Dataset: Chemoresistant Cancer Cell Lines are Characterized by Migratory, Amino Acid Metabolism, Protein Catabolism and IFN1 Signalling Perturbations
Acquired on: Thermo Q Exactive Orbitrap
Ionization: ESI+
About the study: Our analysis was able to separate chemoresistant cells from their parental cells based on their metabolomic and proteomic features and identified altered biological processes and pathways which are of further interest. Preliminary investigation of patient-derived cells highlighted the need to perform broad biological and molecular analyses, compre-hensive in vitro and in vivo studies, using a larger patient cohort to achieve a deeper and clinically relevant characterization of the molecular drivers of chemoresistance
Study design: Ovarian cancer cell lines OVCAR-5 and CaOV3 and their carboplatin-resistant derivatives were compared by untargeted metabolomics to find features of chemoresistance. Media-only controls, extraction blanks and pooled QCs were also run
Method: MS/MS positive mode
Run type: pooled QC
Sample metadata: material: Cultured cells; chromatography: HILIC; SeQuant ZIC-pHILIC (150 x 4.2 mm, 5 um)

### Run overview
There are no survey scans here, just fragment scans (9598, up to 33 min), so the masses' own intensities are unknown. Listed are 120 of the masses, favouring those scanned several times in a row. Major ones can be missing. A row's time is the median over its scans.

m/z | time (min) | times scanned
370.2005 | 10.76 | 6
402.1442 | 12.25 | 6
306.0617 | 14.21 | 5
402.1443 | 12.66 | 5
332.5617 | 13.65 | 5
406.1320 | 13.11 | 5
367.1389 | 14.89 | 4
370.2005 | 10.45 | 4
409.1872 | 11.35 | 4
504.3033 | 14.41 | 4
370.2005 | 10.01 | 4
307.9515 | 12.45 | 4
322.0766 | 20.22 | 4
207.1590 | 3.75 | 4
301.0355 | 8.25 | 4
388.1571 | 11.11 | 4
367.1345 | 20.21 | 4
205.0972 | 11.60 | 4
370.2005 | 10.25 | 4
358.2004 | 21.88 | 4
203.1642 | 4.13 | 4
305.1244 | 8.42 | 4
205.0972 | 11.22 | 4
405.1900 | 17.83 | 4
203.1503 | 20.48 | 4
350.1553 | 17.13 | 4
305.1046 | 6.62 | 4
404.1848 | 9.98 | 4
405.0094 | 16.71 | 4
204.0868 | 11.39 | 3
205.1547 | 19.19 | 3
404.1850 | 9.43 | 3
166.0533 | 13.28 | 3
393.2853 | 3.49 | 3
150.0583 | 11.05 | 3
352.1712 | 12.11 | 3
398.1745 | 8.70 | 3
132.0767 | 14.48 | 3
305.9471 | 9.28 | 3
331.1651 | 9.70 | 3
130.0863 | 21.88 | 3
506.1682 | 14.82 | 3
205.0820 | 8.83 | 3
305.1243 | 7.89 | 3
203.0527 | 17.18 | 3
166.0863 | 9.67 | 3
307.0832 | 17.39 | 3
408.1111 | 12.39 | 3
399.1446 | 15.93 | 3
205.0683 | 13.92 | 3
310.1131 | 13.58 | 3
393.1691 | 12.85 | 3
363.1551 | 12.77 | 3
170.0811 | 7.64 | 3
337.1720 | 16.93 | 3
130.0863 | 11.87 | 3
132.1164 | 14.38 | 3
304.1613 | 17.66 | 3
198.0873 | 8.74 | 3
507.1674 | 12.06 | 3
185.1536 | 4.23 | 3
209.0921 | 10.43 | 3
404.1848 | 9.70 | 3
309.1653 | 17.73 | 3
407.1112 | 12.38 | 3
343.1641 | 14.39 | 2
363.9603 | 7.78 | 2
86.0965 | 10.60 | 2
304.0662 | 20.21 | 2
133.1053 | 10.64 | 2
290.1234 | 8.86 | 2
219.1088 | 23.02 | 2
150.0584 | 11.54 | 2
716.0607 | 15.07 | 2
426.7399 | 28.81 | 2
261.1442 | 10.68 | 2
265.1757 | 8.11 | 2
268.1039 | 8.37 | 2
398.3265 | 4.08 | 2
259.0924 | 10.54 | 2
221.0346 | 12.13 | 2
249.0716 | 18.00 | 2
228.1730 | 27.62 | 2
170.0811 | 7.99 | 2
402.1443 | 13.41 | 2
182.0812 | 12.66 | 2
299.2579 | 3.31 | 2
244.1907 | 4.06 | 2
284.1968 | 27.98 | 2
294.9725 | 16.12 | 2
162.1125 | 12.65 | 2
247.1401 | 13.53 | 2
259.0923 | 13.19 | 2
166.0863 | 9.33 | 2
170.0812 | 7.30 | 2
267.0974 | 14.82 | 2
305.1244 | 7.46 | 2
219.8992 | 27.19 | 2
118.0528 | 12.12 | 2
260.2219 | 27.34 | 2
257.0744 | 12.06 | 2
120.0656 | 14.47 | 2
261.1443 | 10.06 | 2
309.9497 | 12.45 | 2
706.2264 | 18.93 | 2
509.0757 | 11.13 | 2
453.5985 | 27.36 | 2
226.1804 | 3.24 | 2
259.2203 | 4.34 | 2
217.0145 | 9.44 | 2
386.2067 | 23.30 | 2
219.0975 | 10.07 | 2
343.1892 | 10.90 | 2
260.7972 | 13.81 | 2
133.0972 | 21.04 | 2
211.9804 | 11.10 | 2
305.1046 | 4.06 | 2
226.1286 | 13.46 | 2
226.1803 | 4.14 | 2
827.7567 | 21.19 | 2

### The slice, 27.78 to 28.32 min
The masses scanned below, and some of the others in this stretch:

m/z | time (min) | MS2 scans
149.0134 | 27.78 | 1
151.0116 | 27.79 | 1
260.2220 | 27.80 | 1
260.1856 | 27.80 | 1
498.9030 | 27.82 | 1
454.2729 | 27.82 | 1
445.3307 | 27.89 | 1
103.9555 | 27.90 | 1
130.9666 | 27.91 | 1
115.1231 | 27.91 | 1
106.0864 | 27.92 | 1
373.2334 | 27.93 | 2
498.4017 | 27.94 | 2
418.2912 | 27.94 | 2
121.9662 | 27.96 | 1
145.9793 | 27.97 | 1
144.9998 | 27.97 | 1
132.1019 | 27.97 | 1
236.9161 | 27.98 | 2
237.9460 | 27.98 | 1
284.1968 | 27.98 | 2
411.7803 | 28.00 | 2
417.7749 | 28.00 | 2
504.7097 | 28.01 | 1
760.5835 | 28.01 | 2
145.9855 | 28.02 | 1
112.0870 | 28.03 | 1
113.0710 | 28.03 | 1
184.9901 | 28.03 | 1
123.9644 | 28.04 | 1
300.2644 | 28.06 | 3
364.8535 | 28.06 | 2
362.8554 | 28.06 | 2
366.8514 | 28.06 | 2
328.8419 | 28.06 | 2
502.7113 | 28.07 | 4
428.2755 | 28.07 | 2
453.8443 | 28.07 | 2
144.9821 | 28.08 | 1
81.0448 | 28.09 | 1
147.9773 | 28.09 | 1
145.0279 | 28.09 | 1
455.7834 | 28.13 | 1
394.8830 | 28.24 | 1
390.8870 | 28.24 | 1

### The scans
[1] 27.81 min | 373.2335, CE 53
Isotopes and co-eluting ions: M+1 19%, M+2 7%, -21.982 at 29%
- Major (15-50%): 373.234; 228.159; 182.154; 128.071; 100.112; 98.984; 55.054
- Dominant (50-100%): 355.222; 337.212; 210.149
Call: Ion formula C18H33N2O6+; adduct and structure open. (p = 0.98).
Peaks: m/z 373.234 C18H33N2O6+ (precursor) | m/z 355.222 C18H31N2O5+ (H2O lost) | m/z 337.212 C18H29N2O4+ (2 H2O lost) | m/z 228.159 C12H22NO3+ | m/z 210.149 C12H20NO2+ | m/z 182.154 C11H20NO+ | m/z 128.071 C6H10NO2+ | m/z 100.112 C6H14N+ | m/z 55.054 C4H7+

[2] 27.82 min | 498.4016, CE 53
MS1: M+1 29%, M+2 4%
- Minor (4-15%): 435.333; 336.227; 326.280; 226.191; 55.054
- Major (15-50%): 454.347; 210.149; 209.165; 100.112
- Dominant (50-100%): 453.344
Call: Neutral losses: C2H7N to 453.344. Low-mass fragments fit 100.112 C6H14N+, 55.054 C4H7+. Formula: undetermined. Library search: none.

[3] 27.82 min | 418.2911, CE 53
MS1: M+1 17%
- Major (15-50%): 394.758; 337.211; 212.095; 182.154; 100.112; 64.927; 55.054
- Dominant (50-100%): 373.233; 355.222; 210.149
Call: Neutral losses: C2H7N to 373.233. Formula candidates: C20H40N3O6+ 0.67. If right, neutral C20H39N3O6, [M+H]+. If C20H40N3O6+: peaks explained: 373.233 C18H33N2O6+, 355.222 C18H31N2O5+, 337.211 C18H29N2O4+, 210.149 C12H20NO2+, 182.154 C11H20NO+, 100.112 C6H14N+, 55.054 C4H7+. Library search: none.

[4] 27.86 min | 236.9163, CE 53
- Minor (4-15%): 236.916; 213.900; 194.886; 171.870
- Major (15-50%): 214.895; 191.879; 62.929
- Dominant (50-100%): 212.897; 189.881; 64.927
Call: Likely inorganic or metal-containing ion. (p = 0.80)

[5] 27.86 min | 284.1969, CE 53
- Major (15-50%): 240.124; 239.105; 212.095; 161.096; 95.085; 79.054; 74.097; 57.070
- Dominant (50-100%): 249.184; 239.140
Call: Neutral losses: C2H7N to 239.140. Formula candidates: C14H26N3O3+ 0.86. If right, neutral C14H25N3O3, [M+H]+. If C14H26N3O3+: fragments: 239.140 C12H19N2O3+, 161.096 C11H13O+, 95.085 C7H11+, 79.054 C6H7+, 74.097 C4H12N+, 57.070 C4H9+. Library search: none. The spectrum may be mixed.

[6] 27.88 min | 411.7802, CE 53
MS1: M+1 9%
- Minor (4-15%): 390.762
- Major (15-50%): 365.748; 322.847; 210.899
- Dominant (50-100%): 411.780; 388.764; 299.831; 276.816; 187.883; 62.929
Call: Likely inorganic or metal-containing ion. (p = 0.80)

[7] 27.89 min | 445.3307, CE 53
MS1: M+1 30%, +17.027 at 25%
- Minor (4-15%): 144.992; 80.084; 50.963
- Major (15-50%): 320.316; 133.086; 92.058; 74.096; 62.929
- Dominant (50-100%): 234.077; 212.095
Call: Low-mass fragments fit 133.086 C6H13O3+, 74.096 C4H12N+. Formula: undetermined. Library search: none.

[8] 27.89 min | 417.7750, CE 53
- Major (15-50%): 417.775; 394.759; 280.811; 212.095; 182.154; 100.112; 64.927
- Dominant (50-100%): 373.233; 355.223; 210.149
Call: Low-mass fragments fit 100.112 C6H14N+. Formula: undetermined. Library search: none. The spectrum may be mixed.

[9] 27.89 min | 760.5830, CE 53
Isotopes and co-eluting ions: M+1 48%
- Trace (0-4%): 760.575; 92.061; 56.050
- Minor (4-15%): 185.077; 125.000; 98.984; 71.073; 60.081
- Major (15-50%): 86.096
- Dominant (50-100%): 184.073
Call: phosphatidylcholine; PC 34:1; C42H82NO8P; [M+H]+.
Peaks: m/z 184.073 C5H15NO4P+ | m/z 125.000 C2H6O4P+ | m/z 98.984 H4O4P+ | m/z 86.096 C5H12N+ | m/z 60.081 C3H10N+

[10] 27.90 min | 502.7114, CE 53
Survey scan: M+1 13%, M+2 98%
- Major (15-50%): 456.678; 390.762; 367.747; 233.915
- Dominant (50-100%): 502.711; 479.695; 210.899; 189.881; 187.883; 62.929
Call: Likely inorganic or metal-containing ion. (p = 0.80)

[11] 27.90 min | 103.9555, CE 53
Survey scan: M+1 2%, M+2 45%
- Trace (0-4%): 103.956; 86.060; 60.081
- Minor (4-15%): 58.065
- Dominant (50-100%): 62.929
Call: Likely inorganic or metal-containing ion. (p = 0.80)

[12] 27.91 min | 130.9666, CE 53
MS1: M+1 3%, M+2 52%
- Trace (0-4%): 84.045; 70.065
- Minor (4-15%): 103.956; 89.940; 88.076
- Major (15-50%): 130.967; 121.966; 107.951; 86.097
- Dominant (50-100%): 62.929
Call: Reads as copper adduct ion (CuC3H4N2+). (p = 0.96)

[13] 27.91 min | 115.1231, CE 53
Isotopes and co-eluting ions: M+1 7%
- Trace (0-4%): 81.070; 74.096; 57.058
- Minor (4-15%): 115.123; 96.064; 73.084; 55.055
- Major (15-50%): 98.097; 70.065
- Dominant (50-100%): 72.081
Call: Likely formula C6H14N2 ([M+H]+, ion C6H15N2+). (p = 0.90).
Peaks: m/z 115.123 C6H15N2+ (precursor) | m/z 98.097 C6H12N+ (NH3 lost) | m/z 72.081 C4H10N+ (C2H5N lost) | m/z 70.065 C4H8N+ (C2H7N lost) | m/z 55.055 C4H7+ (C2H8N2 lost)

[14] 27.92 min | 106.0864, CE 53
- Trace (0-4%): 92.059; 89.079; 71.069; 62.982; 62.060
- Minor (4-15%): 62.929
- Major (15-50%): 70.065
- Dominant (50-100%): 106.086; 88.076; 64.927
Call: Ion formula C4H12NO2+; adduct and structure open. (p = 1.00) The spectrum may be mixed.
Peaks: m/z 106.086 C4H12NO2+ (precursor) | m/z 88.076 C4H10NO+ (H2O lost) | m/z 70.065 C4H8N+ (2 H2O lost)

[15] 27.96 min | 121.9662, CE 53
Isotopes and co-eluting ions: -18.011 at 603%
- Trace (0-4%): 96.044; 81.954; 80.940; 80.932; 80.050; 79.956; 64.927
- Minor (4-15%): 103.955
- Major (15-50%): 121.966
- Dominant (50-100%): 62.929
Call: Likely inorganic or metal-containing ion. (p = 0.80)

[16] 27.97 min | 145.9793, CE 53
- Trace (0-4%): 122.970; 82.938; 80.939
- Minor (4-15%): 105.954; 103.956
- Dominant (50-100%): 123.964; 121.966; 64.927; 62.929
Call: Likely inorganic or metal-containing ion. (p = 0.80) The spectrum may be mixed.

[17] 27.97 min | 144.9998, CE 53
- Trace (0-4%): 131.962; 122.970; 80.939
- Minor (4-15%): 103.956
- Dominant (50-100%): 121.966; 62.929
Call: Likely inorganic or metal-containing ion. (p = 0.80) The spectrum may be mixed.

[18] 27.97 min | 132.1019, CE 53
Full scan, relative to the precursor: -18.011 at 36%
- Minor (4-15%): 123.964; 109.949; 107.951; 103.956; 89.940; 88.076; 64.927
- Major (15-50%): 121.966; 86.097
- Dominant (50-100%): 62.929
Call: Likely formula C6H13NO2 ([M+H]+, ion C6H14NO2+). Some main peaks are unassigned, so the spectrum may be mixed.

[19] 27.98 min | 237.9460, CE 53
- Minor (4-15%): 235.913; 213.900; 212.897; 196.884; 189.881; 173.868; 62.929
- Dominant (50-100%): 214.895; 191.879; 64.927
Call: Likely inorganic or metal-containing ion. (p = 0.80) The spectrum may be mixed.

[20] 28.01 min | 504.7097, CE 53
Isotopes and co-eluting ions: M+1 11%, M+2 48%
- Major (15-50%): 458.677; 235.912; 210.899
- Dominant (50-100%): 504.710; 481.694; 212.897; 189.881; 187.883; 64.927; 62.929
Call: Likely inorganic or metal-containing ion. (p = 0.80)

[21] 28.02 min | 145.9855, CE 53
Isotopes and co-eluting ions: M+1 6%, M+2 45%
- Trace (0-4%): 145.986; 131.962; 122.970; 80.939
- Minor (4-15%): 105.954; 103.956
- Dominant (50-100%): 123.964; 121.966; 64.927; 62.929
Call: Likely inorganic or metal-containing ion. (p = 0.80)

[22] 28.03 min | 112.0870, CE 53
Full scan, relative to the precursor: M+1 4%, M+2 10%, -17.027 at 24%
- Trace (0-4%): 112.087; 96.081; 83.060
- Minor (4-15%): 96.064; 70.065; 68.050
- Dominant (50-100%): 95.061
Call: Ion formula C5H10N3+; adduct and structure open. (p = 1.00).
Peaks: m/z 112.087 C5H10N3+ (precursor) | m/z 95.061 C5H7N2+ (NH3 lost) | m/z 70.065 C4H8N+ (CH2N2 lost) | m/z 68.050 C4H6N+ (CH4N2 lost)

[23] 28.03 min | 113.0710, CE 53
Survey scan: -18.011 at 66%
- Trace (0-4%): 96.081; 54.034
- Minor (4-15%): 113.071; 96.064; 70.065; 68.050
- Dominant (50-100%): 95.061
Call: Likely formula C5H8N2O ([M+H]+, ion C5H9N2O+). (p = 0.97).
Ranked candidates for C5H8N2O [M+H]+: 25% OCCc1c[nH]cn1 | 75% other
Peaks: m/z 113.071 C5H9N2O+ (precursor) | m/z 95.061 C5H7N2+ (H2O lost) | m/z 70.065 C4H8N+ (HNCO lost) | m/z 68.050 C4H6N+ (CH3NO lost)

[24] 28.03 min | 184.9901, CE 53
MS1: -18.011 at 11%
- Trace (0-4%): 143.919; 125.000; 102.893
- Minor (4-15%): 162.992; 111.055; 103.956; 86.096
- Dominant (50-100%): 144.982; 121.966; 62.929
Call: Likely inorganic or metal-containing ion. (p = 0.80)

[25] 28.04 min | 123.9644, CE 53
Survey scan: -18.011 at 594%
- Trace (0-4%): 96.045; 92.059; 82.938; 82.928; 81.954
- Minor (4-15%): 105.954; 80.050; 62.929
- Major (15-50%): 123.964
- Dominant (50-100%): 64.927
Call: Likely inorganic or metal-containing ion. (p = 0.80)

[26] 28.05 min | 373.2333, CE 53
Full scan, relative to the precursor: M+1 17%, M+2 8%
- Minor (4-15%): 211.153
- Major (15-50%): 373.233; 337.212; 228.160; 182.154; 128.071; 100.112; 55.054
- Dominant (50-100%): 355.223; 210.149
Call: Ion formula C18H33N2O6+; adduct and structure open. (p = 0.98).
Peaks: m/z 373.233 C18H33N2O6+ (precursor) | m/z 355.223 C18H31N2O5+ (H2O lost) | m/z 337.212 C18H29N2O4+ (2 H2O lost) | m/z 228.160 C12H22NO3+ | m/z 210.149 C12H20NO2+ | m/z 182.154 C11H20NO+ | m/z 128.071 C6H10NO2+ | m/z 100.112 C6H14N+ | m/z 55.054 C4H7+

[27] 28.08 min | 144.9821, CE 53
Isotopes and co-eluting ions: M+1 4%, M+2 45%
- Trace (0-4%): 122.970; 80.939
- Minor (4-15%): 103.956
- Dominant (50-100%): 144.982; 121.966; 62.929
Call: Likely inorganic or metal-containing ion. (p = 0.80)

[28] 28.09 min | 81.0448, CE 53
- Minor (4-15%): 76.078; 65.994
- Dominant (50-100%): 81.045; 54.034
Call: Likely formula C4H4N2 ([M+H]+, ion C4H5N2+). (p = 0.77).
Ranked candidates for C4H4N2 [M+H]+: 11% Pyrimidine, c1cncnc1 | 8% Pyrazine, c1cnccn1 | 81% other
Peaks: m/z 81.045 C4H5N2+ (precursor) | m/z 54.034 C3H4N+ (HCN lost)

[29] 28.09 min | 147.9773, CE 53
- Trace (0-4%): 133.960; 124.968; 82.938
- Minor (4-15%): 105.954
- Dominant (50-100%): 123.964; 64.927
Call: Likely inorganic or metal-containing ion. (p = 0.80) The spectrum may be mixed.

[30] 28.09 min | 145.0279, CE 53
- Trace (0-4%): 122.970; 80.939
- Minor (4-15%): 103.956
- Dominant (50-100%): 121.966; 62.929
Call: Likely inorganic or metal-containing ion. (p = 0.80) The spectrum may be mixed.

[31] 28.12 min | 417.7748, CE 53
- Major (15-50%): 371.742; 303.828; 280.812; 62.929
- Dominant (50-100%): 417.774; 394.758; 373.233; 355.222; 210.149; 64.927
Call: Formula: undetermined. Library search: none. The spectrum may be mixed.

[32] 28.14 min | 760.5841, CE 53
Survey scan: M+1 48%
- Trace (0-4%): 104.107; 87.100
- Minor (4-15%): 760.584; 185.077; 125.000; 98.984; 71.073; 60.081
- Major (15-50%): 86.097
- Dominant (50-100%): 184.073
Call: Level 3: PC 34:1 | C42H82NO8P | [M+H]+. Sum composition; the individual chains are not resolved.
Peaks: m/z 760.584 C42H83NO8P+ (precursor) | m/z 184.073 C5H15NO4P+ | m/z 125.000 C2H6O4P+ | m/z 98.984 H4O4P+ | m/z 86.097 C5H12N+ | m/z 60.081 C3H10N+

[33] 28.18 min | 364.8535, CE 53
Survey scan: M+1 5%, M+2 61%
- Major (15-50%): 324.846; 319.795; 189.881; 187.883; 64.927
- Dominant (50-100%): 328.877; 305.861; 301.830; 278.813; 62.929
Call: Likely inorganic or metal-containing ion. (p = 0.80)

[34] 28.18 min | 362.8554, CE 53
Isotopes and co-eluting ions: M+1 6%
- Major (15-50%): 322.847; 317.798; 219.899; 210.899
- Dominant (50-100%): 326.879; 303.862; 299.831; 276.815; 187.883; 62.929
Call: Likely inorganic or metal-containing ion. (p = 0.80)

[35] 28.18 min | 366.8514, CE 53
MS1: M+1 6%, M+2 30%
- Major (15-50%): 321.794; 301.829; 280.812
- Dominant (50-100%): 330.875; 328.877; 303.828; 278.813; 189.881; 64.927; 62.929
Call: Likely inorganic or metal-containing ion. (p = 0.80)

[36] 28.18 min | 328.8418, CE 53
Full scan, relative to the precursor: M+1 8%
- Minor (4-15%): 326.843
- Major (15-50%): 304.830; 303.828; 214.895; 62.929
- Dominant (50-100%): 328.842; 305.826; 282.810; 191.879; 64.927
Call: Likely inorganic or metal-containing ion. (p = 0.80)

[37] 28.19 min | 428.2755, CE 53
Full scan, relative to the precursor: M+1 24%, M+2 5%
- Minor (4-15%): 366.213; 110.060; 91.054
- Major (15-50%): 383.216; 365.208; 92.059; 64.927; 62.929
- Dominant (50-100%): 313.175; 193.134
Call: Low-mass fragments fit 110.060 C6H8NO+, 91.054 C7H7+. Formula candidates: C21H38N3O6+ 0.35. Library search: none.

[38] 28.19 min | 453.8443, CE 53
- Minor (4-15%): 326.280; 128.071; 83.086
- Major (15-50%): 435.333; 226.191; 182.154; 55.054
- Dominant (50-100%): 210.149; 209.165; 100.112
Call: Low-mass fragments fit 128.071 C6H10NO2+, 100.112 C6H14N+, 83.086 C6H11+, 55.054 C4H7+. Formula: undetermined. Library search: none. The spectrum may be mixed.

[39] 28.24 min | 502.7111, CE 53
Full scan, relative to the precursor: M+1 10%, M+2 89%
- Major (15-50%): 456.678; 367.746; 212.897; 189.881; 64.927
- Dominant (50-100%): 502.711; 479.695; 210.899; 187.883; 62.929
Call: Likely inorganic or metal-containing ion. (p = 0.80)

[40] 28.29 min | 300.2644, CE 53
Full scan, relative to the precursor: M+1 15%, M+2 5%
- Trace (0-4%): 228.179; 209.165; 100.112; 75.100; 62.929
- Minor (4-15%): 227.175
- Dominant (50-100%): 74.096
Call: Formula candidates: C16H34N3O2+ 0.86. If right, neutral C16H33N3O2, [M+H]+. If C16H34N3O2+: fragment formulas: 227.175 C12H23N2O2+, 74.096 C4H12N+. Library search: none.

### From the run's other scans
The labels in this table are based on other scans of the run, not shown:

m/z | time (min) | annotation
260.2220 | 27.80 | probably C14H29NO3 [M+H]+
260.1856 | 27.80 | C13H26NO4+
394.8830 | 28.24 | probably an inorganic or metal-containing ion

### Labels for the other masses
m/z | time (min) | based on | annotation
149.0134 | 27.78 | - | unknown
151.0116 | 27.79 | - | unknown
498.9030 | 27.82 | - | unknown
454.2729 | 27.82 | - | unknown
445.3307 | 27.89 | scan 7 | unknown
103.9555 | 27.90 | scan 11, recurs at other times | probably an inorganic or metal-containing ion (perhaps background, or a peak's tail)
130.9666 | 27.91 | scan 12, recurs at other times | probably a copper adduct ion (perhaps background, or a peak's tail)
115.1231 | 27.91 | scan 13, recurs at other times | probably C6H14N2 [M+H]+ (perhaps background, or a peak's tail)
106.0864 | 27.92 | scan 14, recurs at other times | C4H12NO2+ (the spectrum may be mixed) (perhaps background, or a peak's tail)
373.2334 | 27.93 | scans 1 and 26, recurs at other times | C18H33N2O6+ (perhaps background, or a peak's tail)
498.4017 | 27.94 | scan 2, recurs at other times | unknown (perhaps background, or a peak's tail)
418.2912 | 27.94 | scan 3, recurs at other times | unknown (perhaps background, or a peak's tail)
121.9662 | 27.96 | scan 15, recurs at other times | probably an inorganic or metal-containing ion (perhaps background, or a peak's tail)
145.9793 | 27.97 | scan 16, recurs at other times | probably an inorganic or metal-containing ion (perhaps background, or a peak's tail)
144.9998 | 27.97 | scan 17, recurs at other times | probably an inorganic or metal-containing ion (perhaps background, or a peak's tail)
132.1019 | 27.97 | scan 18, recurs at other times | probably C6H13NO2 [M+H]+ (the spectrum may be mixed) (perhaps background, or a peak's tail)
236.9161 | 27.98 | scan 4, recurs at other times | probably an inorganic or metal-containing ion (perhaps background, or a peak's tail)
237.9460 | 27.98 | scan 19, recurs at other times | probably an inorganic or metal-containing ion (perhaps background, or a peak's tail)
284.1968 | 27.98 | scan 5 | unknown
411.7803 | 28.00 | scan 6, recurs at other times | probably an inorganic or metal-containing ion (perhaps background, or a peak's tail)
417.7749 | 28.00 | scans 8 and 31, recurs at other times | unknown (perhaps background, or a peak's tail)
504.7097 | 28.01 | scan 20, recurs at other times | probably an inorganic or metal-containing ion (perhaps background, or a peak's tail)
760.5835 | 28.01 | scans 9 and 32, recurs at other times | PC 34:1, C42H82NO8P [M+H]+ (perhaps background, or a peak's tail)
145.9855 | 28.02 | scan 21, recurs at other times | probably an inorganic or metal-containing ion (perhaps background, or a peak's tail)
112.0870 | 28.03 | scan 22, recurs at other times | C5H10N3+ (perhaps background, or a peak's tail)
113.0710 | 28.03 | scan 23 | probably C5H8N2O [M+H]+
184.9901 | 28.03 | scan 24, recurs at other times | probably an inorganic or metal-containing ion (perhaps background, or a peak's tail)
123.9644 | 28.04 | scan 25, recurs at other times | probably an inorganic or metal-containing ion (perhaps background, or a peak's tail)
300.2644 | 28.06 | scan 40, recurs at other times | unknown (perhaps background, or a peak's tail)
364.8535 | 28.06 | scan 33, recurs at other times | probably an inorganic or metal-containing ion (perhaps background, or a peak's tail)
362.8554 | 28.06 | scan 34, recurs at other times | probably an inorganic or metal-containing ion (perhaps background, or a peak's tail)
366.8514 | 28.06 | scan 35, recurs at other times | probably an inorganic or metal-containing ion (perhaps background, or a peak's tail)
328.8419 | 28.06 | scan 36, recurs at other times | probably an inorganic or metal-containing ion (perhaps background, or a peak's tail)
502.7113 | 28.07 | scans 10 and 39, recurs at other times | probably an inorganic or metal-containing ion (perhaps background, or a peak's tail)
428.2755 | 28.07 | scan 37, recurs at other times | unknown (perhaps background, or a peak's tail)
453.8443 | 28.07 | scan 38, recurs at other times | unknown (perhaps background, or a peak's tail)
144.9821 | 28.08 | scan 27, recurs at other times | probably an inorganic or metal-containing ion (perhaps background, or a peak's tail)
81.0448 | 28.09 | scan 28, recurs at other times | probably C4H4N2 [M+H]+ (perhaps background, or a peak's tail)
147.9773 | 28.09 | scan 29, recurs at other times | probably an inorganic or metal-containing ion (perhaps background, or a peak's tail)
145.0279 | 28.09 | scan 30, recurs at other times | probably an inorganic or metal-containing ion (perhaps background, or a peak's tail)
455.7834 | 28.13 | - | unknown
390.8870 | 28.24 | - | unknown